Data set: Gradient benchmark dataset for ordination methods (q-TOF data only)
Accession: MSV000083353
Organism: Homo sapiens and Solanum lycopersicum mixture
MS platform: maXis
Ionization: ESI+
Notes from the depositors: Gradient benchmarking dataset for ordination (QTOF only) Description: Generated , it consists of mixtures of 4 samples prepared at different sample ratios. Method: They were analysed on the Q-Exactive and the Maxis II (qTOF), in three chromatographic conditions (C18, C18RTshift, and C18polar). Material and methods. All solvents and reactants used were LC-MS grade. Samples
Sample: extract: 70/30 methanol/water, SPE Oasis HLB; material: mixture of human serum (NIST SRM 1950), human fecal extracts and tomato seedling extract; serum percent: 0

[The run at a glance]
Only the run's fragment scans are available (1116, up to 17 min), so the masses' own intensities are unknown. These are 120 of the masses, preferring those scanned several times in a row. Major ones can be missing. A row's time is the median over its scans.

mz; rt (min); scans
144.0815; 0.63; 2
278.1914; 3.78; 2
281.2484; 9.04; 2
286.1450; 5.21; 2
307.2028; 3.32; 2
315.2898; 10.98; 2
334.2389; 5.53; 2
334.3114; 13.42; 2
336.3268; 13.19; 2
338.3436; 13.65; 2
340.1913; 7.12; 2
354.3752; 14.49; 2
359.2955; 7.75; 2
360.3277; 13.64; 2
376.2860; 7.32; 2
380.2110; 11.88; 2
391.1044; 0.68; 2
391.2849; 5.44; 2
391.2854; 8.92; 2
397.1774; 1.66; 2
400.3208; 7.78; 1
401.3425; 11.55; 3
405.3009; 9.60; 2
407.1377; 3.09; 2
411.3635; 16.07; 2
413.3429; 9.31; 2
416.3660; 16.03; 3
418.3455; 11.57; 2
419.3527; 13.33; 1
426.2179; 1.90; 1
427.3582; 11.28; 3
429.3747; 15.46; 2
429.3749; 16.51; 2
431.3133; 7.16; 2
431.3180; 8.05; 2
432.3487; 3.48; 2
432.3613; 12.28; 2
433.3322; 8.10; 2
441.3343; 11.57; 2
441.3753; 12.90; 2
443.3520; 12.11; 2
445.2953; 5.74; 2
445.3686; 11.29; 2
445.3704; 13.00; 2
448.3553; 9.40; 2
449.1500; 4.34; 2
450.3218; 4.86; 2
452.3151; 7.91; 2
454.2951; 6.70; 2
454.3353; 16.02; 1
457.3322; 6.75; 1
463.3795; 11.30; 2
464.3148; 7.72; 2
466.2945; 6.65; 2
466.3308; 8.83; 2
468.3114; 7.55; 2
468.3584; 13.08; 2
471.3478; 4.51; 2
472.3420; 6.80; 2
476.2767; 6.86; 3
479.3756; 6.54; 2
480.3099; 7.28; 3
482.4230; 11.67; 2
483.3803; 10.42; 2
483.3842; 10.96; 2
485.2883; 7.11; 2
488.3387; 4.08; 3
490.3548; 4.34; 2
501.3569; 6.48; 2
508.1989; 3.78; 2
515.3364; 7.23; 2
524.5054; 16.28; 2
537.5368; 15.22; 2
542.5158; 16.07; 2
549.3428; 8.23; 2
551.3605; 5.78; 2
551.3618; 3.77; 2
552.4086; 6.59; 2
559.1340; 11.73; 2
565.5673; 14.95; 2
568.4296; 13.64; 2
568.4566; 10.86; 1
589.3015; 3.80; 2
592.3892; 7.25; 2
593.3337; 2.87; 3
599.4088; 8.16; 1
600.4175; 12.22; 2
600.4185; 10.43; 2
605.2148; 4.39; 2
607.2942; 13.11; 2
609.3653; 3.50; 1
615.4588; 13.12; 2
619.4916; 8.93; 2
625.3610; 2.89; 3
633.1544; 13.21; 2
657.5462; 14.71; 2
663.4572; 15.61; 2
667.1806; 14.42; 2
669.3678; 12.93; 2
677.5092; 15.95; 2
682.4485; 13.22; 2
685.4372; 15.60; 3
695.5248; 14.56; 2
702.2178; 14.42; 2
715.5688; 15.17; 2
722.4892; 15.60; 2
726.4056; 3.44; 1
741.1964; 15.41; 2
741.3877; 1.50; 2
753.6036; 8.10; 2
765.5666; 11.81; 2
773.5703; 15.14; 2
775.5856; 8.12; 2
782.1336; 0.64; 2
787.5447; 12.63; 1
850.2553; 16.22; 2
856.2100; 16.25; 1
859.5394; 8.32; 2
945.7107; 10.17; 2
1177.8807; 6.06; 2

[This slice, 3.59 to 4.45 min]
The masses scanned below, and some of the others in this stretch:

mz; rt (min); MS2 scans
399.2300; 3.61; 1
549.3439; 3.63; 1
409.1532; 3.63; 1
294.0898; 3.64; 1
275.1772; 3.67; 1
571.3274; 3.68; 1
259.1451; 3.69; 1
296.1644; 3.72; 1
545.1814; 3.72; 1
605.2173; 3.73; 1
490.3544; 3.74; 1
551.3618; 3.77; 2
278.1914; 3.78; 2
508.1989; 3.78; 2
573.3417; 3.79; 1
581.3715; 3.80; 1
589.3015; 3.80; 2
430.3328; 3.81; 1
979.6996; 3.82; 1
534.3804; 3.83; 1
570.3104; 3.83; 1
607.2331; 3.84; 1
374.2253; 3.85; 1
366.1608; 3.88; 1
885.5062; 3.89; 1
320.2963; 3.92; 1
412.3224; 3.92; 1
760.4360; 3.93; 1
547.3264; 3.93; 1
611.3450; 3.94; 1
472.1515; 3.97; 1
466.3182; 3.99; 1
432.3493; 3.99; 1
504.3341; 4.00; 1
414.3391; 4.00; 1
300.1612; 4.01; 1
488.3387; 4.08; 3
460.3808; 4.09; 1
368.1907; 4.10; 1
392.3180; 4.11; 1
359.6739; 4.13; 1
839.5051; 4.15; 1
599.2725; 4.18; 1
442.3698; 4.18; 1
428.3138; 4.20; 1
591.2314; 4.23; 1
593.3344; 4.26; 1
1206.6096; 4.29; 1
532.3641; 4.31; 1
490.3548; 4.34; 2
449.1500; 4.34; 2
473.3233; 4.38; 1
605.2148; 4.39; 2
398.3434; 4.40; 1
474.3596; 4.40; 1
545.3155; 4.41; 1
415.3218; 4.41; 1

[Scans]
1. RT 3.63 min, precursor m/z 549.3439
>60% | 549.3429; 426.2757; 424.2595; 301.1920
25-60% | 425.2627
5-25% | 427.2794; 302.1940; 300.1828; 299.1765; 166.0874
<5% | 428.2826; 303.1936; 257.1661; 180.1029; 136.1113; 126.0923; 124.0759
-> C32H45N4O4+; most likely C32H44N4O4 as [M+H]+. No structure assigned.
Peak formulas, by exact mass:
  m/z 166.0874 C9H12NO2+
  m/z 299.1765 C18H23N2O2+
  m/z 300.1828 C18H24N2O2+•
  m/z 301.1920 C18H25N2O2+
  m/z 424.2595 C25H34N3O3+ loss of C7H11NO
  m/z 426.2757 C25H36N3O3+ loss of C7H9NO
  m/z 549.3429 precursor

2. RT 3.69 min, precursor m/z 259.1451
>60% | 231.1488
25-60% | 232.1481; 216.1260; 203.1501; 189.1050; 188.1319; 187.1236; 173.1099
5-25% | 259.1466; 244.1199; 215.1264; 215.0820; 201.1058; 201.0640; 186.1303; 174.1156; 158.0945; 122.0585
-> Tentative composition C15H19N2O2+. This scan alone may not settle the call.

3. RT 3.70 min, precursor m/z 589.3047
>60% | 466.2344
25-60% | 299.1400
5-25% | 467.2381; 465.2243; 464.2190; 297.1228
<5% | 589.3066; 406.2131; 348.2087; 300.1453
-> C33H41N4O6+; most likely C33H40N4O6 as [M+H]+. No structure assigned.
Ranked candidates for C33H40N4O6 [M+H]+:
  CC=C1C(=CC2=NC(=Cc3[nH]c(CC4NC(=O)C(CC)=C4C)c(C)c3CCC(=O)O)C(CCC(=O)O)=C2C)NC(=O)C1C (in silico): 0.12
  none of these: 0.88
Peak formulas, by exact mass:
  m/z 297.1228 C17H17N2O3+
  m/z 299.1400 C17H19N2O3+
  m/z 464.2190 C26H30N3O5+ loss of C7H11NO
  m/z 466.2344 C26H32N3O5+ loss of C7H9NO
  m/z 589.3066 precursor

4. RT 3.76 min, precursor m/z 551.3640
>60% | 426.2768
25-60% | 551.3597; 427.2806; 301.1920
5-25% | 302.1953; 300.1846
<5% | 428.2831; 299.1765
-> Tentative composition C32H47N4O4+.
Peak formulas, by exact mass:
  m/z 299.1765 C18H23N2O2+
  m/z 300.1846 C18H24N2O2+•
  m/z 301.1920 C18H25N2O2+
  m/z 426.2768 C25H36N3O3+ loss of C7H11NO
  m/z 551.3597 precursor

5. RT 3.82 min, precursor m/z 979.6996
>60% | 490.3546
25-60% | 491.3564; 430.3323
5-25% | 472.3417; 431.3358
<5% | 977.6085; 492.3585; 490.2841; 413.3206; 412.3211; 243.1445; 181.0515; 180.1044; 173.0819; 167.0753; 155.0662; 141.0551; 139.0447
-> The ion is C58H95N2O10+. Class: Steroids and steroid derivatives.
Peak formulas, by exact mass:
  m/z 155.0662 C3H11N2O5+
  m/z 412.3211 C27H42NO2+
  m/z 430.3323 C27H44NO3+
  m/z 472.3417 C29H46NO4+
  m/z 490.3546 C29H48NO5+

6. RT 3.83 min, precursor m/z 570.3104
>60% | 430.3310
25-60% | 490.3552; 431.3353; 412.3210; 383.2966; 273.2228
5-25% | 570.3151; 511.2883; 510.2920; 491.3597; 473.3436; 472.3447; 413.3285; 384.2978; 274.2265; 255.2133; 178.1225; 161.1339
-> C29H48NO8S+; most likely C29H47NO8S as [M+H]+. No structure assigned. Class: Steroids and steroid derivatives.
Peak formulas, by exact mass:
  m/z 178.1225 C11H16NO+
  m/z 255.2133 C16H31S+
  m/z 273.2228 C19H29O+
  m/z 412.3210 C27H42NO2+ loss of C2H6O6S
  m/z 413.3285 C24H45O5+ loss of C5H3NO3S
  m/z 430.3310 C27H44NO3+ loss of C2H4O5S
  m/z 472.3447 C29H46NO4+ loss of H2O4S
  m/z 490.3552 C29H48NO5+ loss of SO3
  m/z 510.2920 C27H44NO6S+ loss of C2H4O2
  m/z 570.3151 precursor

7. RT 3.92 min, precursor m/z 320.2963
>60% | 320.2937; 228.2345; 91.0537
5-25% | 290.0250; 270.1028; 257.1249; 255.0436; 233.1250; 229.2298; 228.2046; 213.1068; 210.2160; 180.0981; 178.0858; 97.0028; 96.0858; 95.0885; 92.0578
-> Tentative composition C21H38NO+.

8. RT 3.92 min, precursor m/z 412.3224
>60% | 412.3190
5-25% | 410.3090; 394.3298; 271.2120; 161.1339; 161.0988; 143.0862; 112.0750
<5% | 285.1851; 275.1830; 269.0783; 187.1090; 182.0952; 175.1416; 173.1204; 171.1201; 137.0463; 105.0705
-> Tentative composition C27H42NO2+.

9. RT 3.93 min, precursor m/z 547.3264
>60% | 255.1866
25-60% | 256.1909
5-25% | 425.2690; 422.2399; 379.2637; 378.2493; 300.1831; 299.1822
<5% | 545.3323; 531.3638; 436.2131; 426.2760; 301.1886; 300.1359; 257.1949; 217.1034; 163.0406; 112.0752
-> Tentative composition C32H43N4O4+. This scan alone may not settle the call.
Peak formulas, by exact mass:
  m/z 255.1866 C17H23N2+
  m/z 300.1831 C18H24N2O2+•
  m/z 379.2637 C26H35O2+ loss of C6H8N4O2

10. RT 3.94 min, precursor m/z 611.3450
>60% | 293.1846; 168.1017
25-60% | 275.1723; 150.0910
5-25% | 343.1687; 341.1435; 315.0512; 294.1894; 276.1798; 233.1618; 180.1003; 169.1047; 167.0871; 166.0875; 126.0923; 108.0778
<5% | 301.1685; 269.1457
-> C33H47N4O7+; most likely C33H46N4O7 as [M+H]+. No structure assigned. Class: Tetrapyrroles and derivatives.
Peak formulas, by exact mass:
  m/z 126.0923 C7H12NO+
  m/z 150.0910 C9H12NO+
  m/z 166.0875 C9H12NO2+
  m/z 168.1017 C9H14NO2+
  m/z 233.1618 C9H21N4O3+
  m/z 269.1457 C8H21N4O6+
  m/z 275.1723 C11H23N4O4+
  m/z 343.1687 C24H23O2+

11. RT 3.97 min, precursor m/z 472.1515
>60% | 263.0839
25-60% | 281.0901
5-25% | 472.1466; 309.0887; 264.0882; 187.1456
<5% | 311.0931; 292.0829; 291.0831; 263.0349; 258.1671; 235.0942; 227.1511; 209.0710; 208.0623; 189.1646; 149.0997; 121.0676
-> C26H22N3O6+; most likely C26H21N3O6 as [M+H]+. No structure assigned.

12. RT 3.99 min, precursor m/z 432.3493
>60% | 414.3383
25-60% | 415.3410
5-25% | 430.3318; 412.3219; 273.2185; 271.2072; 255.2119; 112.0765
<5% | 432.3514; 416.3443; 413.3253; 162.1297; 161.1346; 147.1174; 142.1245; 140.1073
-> [M+H]+ of C27H45NO3; a weak lead is CC1CNC2C(C)C3C(CC4C5CCC6CC(O)CCC6(C)C5CCC43C)OC2(O)C1 or something close to it. Class: Steroids and steroid derivatives.
Ranked candidates for C27H45NO3 [M+H]+:
  CC1CNC2C(C)C3C(CC4C5CCC6CC(O)CCC6(C)C5CCC43C)OC2(O)C1: 0.24
  CC1CNC2(CC1O)OC1CC3C4CCC5CC(O)CCC5(C)C4CCC3(C)C1C2C: 0.06
  Peimine, CC1CCC2N(C1)CC1C3CC4C(CC(O)C5CC(O)CCC54C)C3CCC1C2(C)O: 0.03
  none of these: 0.67
Peak formulas, by exact mass:
  m/z 112.0765 C6H10NO+
  m/z 255.2119 C19H27+ loss of C8H19NO3
  m/z 271.2072 C19H27O+ loss of C8H19NO2
  m/z 414.3383 C27H44NO2+ loss of H2O
  m/z 432.3514 precursor

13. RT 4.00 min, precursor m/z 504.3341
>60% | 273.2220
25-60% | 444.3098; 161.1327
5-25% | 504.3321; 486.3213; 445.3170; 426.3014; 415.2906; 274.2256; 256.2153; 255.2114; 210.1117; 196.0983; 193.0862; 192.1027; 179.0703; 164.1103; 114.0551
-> C29H46NO6+; most likely C29H45NO6 as [M+H]+. No structure assigned. Class: Steroids and steroid derivatives.
Ranked candidates for C29H45NO6 [M+H]+:
  CC(=O)OC1CC(C(=O)O)CNC12OC1CC3C4CCC5CC(O)CCC5(C)C4CCC3(C)C1C2C (in silico): 0.11
  none of these: 0.89
Peak formulas, by exact mass:
  m/z 114.0551 C5H8NO2+
  m/z 161.1327 C12H17+
  m/z 179.0703 C10H11O3+
  m/z 192.1027 C11H14NO2+
  m/z 193.0862 C11H13O3+
  m/z 210.1117 C11H16NO3+
  m/z 255.2114 C19H27+
  m/z 273.2220 C19H29O+
  m/z 426.3014 C27H40NO3+ loss of C2H6O3
  m/z 444.3098 C27H42NO4+ loss of C2H4O2
  m/z 445.3170 C27H43NO4+•
  m/z 486.3213 C29H44NO5+ loss of H2O
  m/z 504.3321 precursor

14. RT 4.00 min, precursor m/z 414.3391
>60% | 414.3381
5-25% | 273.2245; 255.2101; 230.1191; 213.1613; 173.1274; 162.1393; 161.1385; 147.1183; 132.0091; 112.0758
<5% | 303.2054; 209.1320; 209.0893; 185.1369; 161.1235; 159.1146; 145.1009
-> The ion is C27H44NO2+. This scan alone may not settle the call.

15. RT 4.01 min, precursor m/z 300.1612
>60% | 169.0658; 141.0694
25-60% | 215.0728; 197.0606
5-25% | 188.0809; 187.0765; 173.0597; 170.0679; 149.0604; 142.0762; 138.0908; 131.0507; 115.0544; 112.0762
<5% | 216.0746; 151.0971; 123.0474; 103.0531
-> The ion is C18H22NO3+.
Peak formulas, by exact mass:
  m/z 112.0762 C6H10NO+ loss of C12H12O2
  m/z 115.0544 C9H7+ loss of C9H15NO3
  m/z 138.0908 C8H12NO+ loss of C10H10O2
  m/z 141.0694 C11H9+ loss of C7H13NO3
  m/z 149.0604 C9H9O2+ loss of C9H13NO
  m/z 169.0658 C12H9O+ loss of C6H13NO2
  m/z 173.0597 C11H9O2+ loss of C7H13NO
  m/z 187.0765 C12H11O2+ loss of C6H11NO
  m/z 197.0606 C13H9O2+ loss of C5H13NO

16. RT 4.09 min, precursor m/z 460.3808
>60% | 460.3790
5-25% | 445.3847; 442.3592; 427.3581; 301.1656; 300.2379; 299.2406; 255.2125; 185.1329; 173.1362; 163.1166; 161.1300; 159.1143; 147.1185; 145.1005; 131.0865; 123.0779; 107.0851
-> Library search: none. No formula scored well. Fragments with one fitting formula: 145.1005 C11H13+, 131.0865 C10H11+, 107.0851 C8H11+.

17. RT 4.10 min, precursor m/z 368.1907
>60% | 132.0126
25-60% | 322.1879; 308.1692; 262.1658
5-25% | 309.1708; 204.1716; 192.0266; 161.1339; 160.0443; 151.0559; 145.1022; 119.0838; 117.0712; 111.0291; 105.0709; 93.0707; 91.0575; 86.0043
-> The ion is C19H30NO4S+. This scan alone may not settle the call.

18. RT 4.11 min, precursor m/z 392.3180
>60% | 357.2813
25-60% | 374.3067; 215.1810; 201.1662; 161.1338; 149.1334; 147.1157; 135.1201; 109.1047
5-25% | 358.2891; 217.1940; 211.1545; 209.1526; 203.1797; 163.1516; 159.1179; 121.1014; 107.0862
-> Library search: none. Tentative formulas, best first: C24H42NO3+ 0.89. Top candidate: [M+H]+ of C24H41NO3. If C24H42NO3+: assigned product ions: 374.3067 C24H40NO2+, 357.2813 C24H37O2+, 215.1810 C16H23+, 203.1797 C15H23+, 159.1179 C12H15+, 149.1334 C11H17+, 121.1014 C9H13+, 107.0862 C8H11+. Losses from the precursor: H2O to 374.3067, H2O + NH3 to 357.2813.

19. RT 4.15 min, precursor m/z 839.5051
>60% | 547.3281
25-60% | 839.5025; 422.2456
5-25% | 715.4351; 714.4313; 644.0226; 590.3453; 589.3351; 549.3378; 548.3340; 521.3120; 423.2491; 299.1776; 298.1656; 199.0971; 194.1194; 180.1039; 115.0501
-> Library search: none. No formula scored well. Fragments with one fitting formula: 115.0501 C4H7N2O2+.

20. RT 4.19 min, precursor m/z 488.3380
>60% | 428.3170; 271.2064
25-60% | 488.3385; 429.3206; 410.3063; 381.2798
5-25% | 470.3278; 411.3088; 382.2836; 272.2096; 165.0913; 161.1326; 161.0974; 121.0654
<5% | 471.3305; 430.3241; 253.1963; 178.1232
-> C29H46NO5+; most likely C29H45NO5 as [M+H]+. No structure assigned.
Peak formulas, by exact mass:
  m/z 121.0654 C8H9O+
  m/z 161.1326 C12H17+
  m/z 165.0913 C10H13O2+
  m/z 178.1232 C11H16NO+
  m/z 253.1963 C19H25+
  m/z 271.2064 C19H27O+
  m/z 381.2798 C26H37O2+ loss of C3H9NO3
  m/z 410.3063 C27H40NO2+ loss of C2H6O3
  m/z 428.3170 C27H42NO3+ loss of C2H4O2
  m/z 470.3278 C29H44NO4+ loss of H2O
  m/z 488.3385 precursor

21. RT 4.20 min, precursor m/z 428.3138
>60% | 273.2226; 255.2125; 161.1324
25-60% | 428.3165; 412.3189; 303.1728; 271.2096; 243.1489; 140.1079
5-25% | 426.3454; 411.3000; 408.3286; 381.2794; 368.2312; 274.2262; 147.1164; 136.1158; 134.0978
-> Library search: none. No formula scored well. Fragments with one fitting formula: 161.1324 C12H17+, 147.1164 C11H15+, 140.1079 C8H14NO+.

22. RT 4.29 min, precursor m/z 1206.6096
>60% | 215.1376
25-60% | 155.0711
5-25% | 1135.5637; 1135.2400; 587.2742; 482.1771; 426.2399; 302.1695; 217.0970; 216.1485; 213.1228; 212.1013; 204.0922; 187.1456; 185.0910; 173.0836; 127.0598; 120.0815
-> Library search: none. No formula scored well. Fragments with one fitting formula: 155.0711 C8H11O3+, 120.0815 C8H10N+.

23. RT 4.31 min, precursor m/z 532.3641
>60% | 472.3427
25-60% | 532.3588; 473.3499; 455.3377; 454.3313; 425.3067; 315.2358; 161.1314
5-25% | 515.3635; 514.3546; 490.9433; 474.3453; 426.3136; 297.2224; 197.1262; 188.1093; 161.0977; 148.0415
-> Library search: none. No formula scored well. Losses from the precursor: H2O to 514.3546, C2H4O2 to 472.3427.

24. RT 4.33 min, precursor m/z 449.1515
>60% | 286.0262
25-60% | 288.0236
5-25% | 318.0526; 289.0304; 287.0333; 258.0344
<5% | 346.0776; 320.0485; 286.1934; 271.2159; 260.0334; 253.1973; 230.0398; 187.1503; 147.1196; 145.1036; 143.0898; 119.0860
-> C22H26ClN2O6+; most likely C22H25ClN2O6 as [M+H]+. No structure assigned. This scan alone may not settle the call.
Ranked candidates for C22H25ClN2O6 [M+H]+:
  COC(=O)c1c(C)nc(CO)c(C(=O)NC(CC(C)C)C(=O)O)c1-c1ccccc1Cl (in silico): 0.08
  CCOC(=O)c1c(COCCNC(C)=O)nc(C)c(C(=O)OC)c1-c1ccccc1Cl (in silico): 0.05
  none of these: 0.87
Peak formulas, by exact mass:
  m/z 119.0860 C9H11+
  m/z 286.0262 C15H9ClNO3+ loss of C7H17NO3
  m/z 287.0333 C12H12ClO6+ loss of C10H14N2
  m/z 318.0526 C16H13ClNO4+ loss of C6H13NO2
  m/z 320.0485 C19H11ClNO2+

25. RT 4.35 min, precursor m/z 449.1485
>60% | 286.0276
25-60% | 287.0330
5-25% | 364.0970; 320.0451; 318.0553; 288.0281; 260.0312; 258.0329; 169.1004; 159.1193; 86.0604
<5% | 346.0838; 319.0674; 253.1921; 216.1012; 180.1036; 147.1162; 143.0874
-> C22H26ClN2O6+; most likely C22H25ClN2O6 as [M+H]+. No structure assigned.
Ranked candidates for C22H25ClN2O6 [M+H]+:
  CCOC(=O)c1c(COCCNC(C)=O)nc(C)c(C(=O)OC)c1-c1ccccc1Cl (in silico): 0.22
  none of these: 0.78
Peak formulas, by exact mass:
  m/z 86.0604 C4H8NO+
  m/z 258.0329 C14H9ClNO2+ loss of C8H17NO4
  m/z 260.0312 C10H11ClNO5+ loss of C12H15NO
  m/z 286.0276 C15H9ClNO3+ loss of C7H17NO3
  m/z 288.0281 C11H11ClNO6+ loss of C11H15N
  m/z 318.0553 C19H11ClN2O+•
  m/z 364.0970 C18H19ClNO5+ loss of C4H7NO

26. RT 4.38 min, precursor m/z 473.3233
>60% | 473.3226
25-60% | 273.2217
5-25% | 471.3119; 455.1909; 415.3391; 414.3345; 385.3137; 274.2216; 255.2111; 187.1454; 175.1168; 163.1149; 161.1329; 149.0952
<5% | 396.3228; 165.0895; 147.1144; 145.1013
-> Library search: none. No formula scored well. Fragments with one fitting formula: 161.1329 C12H17+, 145.1013 C11H13+.

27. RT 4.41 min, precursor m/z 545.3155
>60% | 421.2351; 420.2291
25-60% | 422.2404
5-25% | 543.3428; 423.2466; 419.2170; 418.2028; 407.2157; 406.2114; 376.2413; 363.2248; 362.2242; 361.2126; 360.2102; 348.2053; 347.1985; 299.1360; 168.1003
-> Tentative composition C32H41N4O4+. Class: Tetrapyrroles and derivatives.
Peak formulas, by exact mass:
  m/z 347.1985 C19H27N2O4+ loss of C13H14N2
  m/z 348.2053 C19H28N2O4+•
  m/z 361.2126 C20H29N2O4+ loss of C12H12N2
  m/z 362.2242 C23H28N3O+ loss of C9H13NO3
  m/z 406.2114 C24H28N3O3+ loss of C8H13NO
  m/z 418.2028 C26H28NO4+ loss of C6H13N3
  m/z 420.2291 C25H30N3O3+ loss of C7H11NO
  m/z 421.2351 C25H31N3O3+•

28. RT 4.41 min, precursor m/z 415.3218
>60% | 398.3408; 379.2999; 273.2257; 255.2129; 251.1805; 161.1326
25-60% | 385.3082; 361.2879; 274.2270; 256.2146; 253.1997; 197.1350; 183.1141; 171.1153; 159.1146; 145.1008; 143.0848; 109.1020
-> The ion is C27H43O3+.

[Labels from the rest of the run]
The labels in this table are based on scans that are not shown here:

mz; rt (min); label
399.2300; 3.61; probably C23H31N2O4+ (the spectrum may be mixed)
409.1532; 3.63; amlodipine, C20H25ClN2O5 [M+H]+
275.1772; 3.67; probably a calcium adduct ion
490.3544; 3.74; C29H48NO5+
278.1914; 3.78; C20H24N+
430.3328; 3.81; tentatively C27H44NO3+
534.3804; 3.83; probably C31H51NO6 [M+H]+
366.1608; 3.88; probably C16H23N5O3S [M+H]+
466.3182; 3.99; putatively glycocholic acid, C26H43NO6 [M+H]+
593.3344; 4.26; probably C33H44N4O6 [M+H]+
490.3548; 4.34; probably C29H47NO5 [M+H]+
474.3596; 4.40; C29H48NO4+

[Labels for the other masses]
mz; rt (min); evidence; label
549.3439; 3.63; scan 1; probably C32H44N4O4 [M+H]+
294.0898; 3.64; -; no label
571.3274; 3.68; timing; probably [M+Na]+ of the molecule that gives 549.3439 (C32H44N4O4)
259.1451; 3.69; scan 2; tentatively C15H19N2O2+
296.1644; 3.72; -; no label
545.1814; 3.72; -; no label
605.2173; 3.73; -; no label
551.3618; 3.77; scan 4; tentatively C32H47N4O4+
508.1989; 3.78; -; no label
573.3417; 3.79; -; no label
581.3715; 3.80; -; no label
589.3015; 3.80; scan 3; probably C33H40N4O6 [M+H]+
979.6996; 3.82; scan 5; C58H95N2O10+
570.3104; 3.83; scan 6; probably C29H47NO8S [M+H]+
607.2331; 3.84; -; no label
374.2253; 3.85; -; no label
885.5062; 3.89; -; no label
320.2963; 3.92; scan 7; tentatively C21H38NO+
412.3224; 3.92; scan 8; tentatively C27H42NO2+
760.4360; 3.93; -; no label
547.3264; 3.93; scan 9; tentatively C32H43N4O4+
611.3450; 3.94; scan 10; probably C33H46N4O7 [M+H]+
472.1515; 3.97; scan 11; probably C26H21N3O6 [M+H]+
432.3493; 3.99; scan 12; tentatively CC1CNC2C(C)C3C(CC4C5CCC6CC(O)CCC6(C)C5CCC43C)OC2(O)C1 or an isomer, C27H45NO3 [M+H]+
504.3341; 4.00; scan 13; probably C29H45NO6 [M+H]+
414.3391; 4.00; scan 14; probably C27H44NO2+
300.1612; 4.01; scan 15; C18H22NO3+
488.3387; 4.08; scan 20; probably C29H45NO5 [M+H]+
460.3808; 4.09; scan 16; no label
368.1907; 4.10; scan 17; probably C19H30NO4S+
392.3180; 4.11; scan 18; no label
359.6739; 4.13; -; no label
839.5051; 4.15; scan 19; no label
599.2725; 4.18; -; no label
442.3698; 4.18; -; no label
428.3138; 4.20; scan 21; no label
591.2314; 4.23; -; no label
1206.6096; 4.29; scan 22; no label
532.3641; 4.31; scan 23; no label
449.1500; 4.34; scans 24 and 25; probably C22H25ClN2O6 [M+H]+
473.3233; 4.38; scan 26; no label
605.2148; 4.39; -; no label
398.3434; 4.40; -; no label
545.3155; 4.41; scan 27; tentatively C32H41N4O4+
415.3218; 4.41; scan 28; probably C27H43O3+

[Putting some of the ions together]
- At 3.63 min, 2 masses probably come from one molecule, C32H44N4O4: 549.3439 [M+H]+ and 571.3274 [M+Na]+.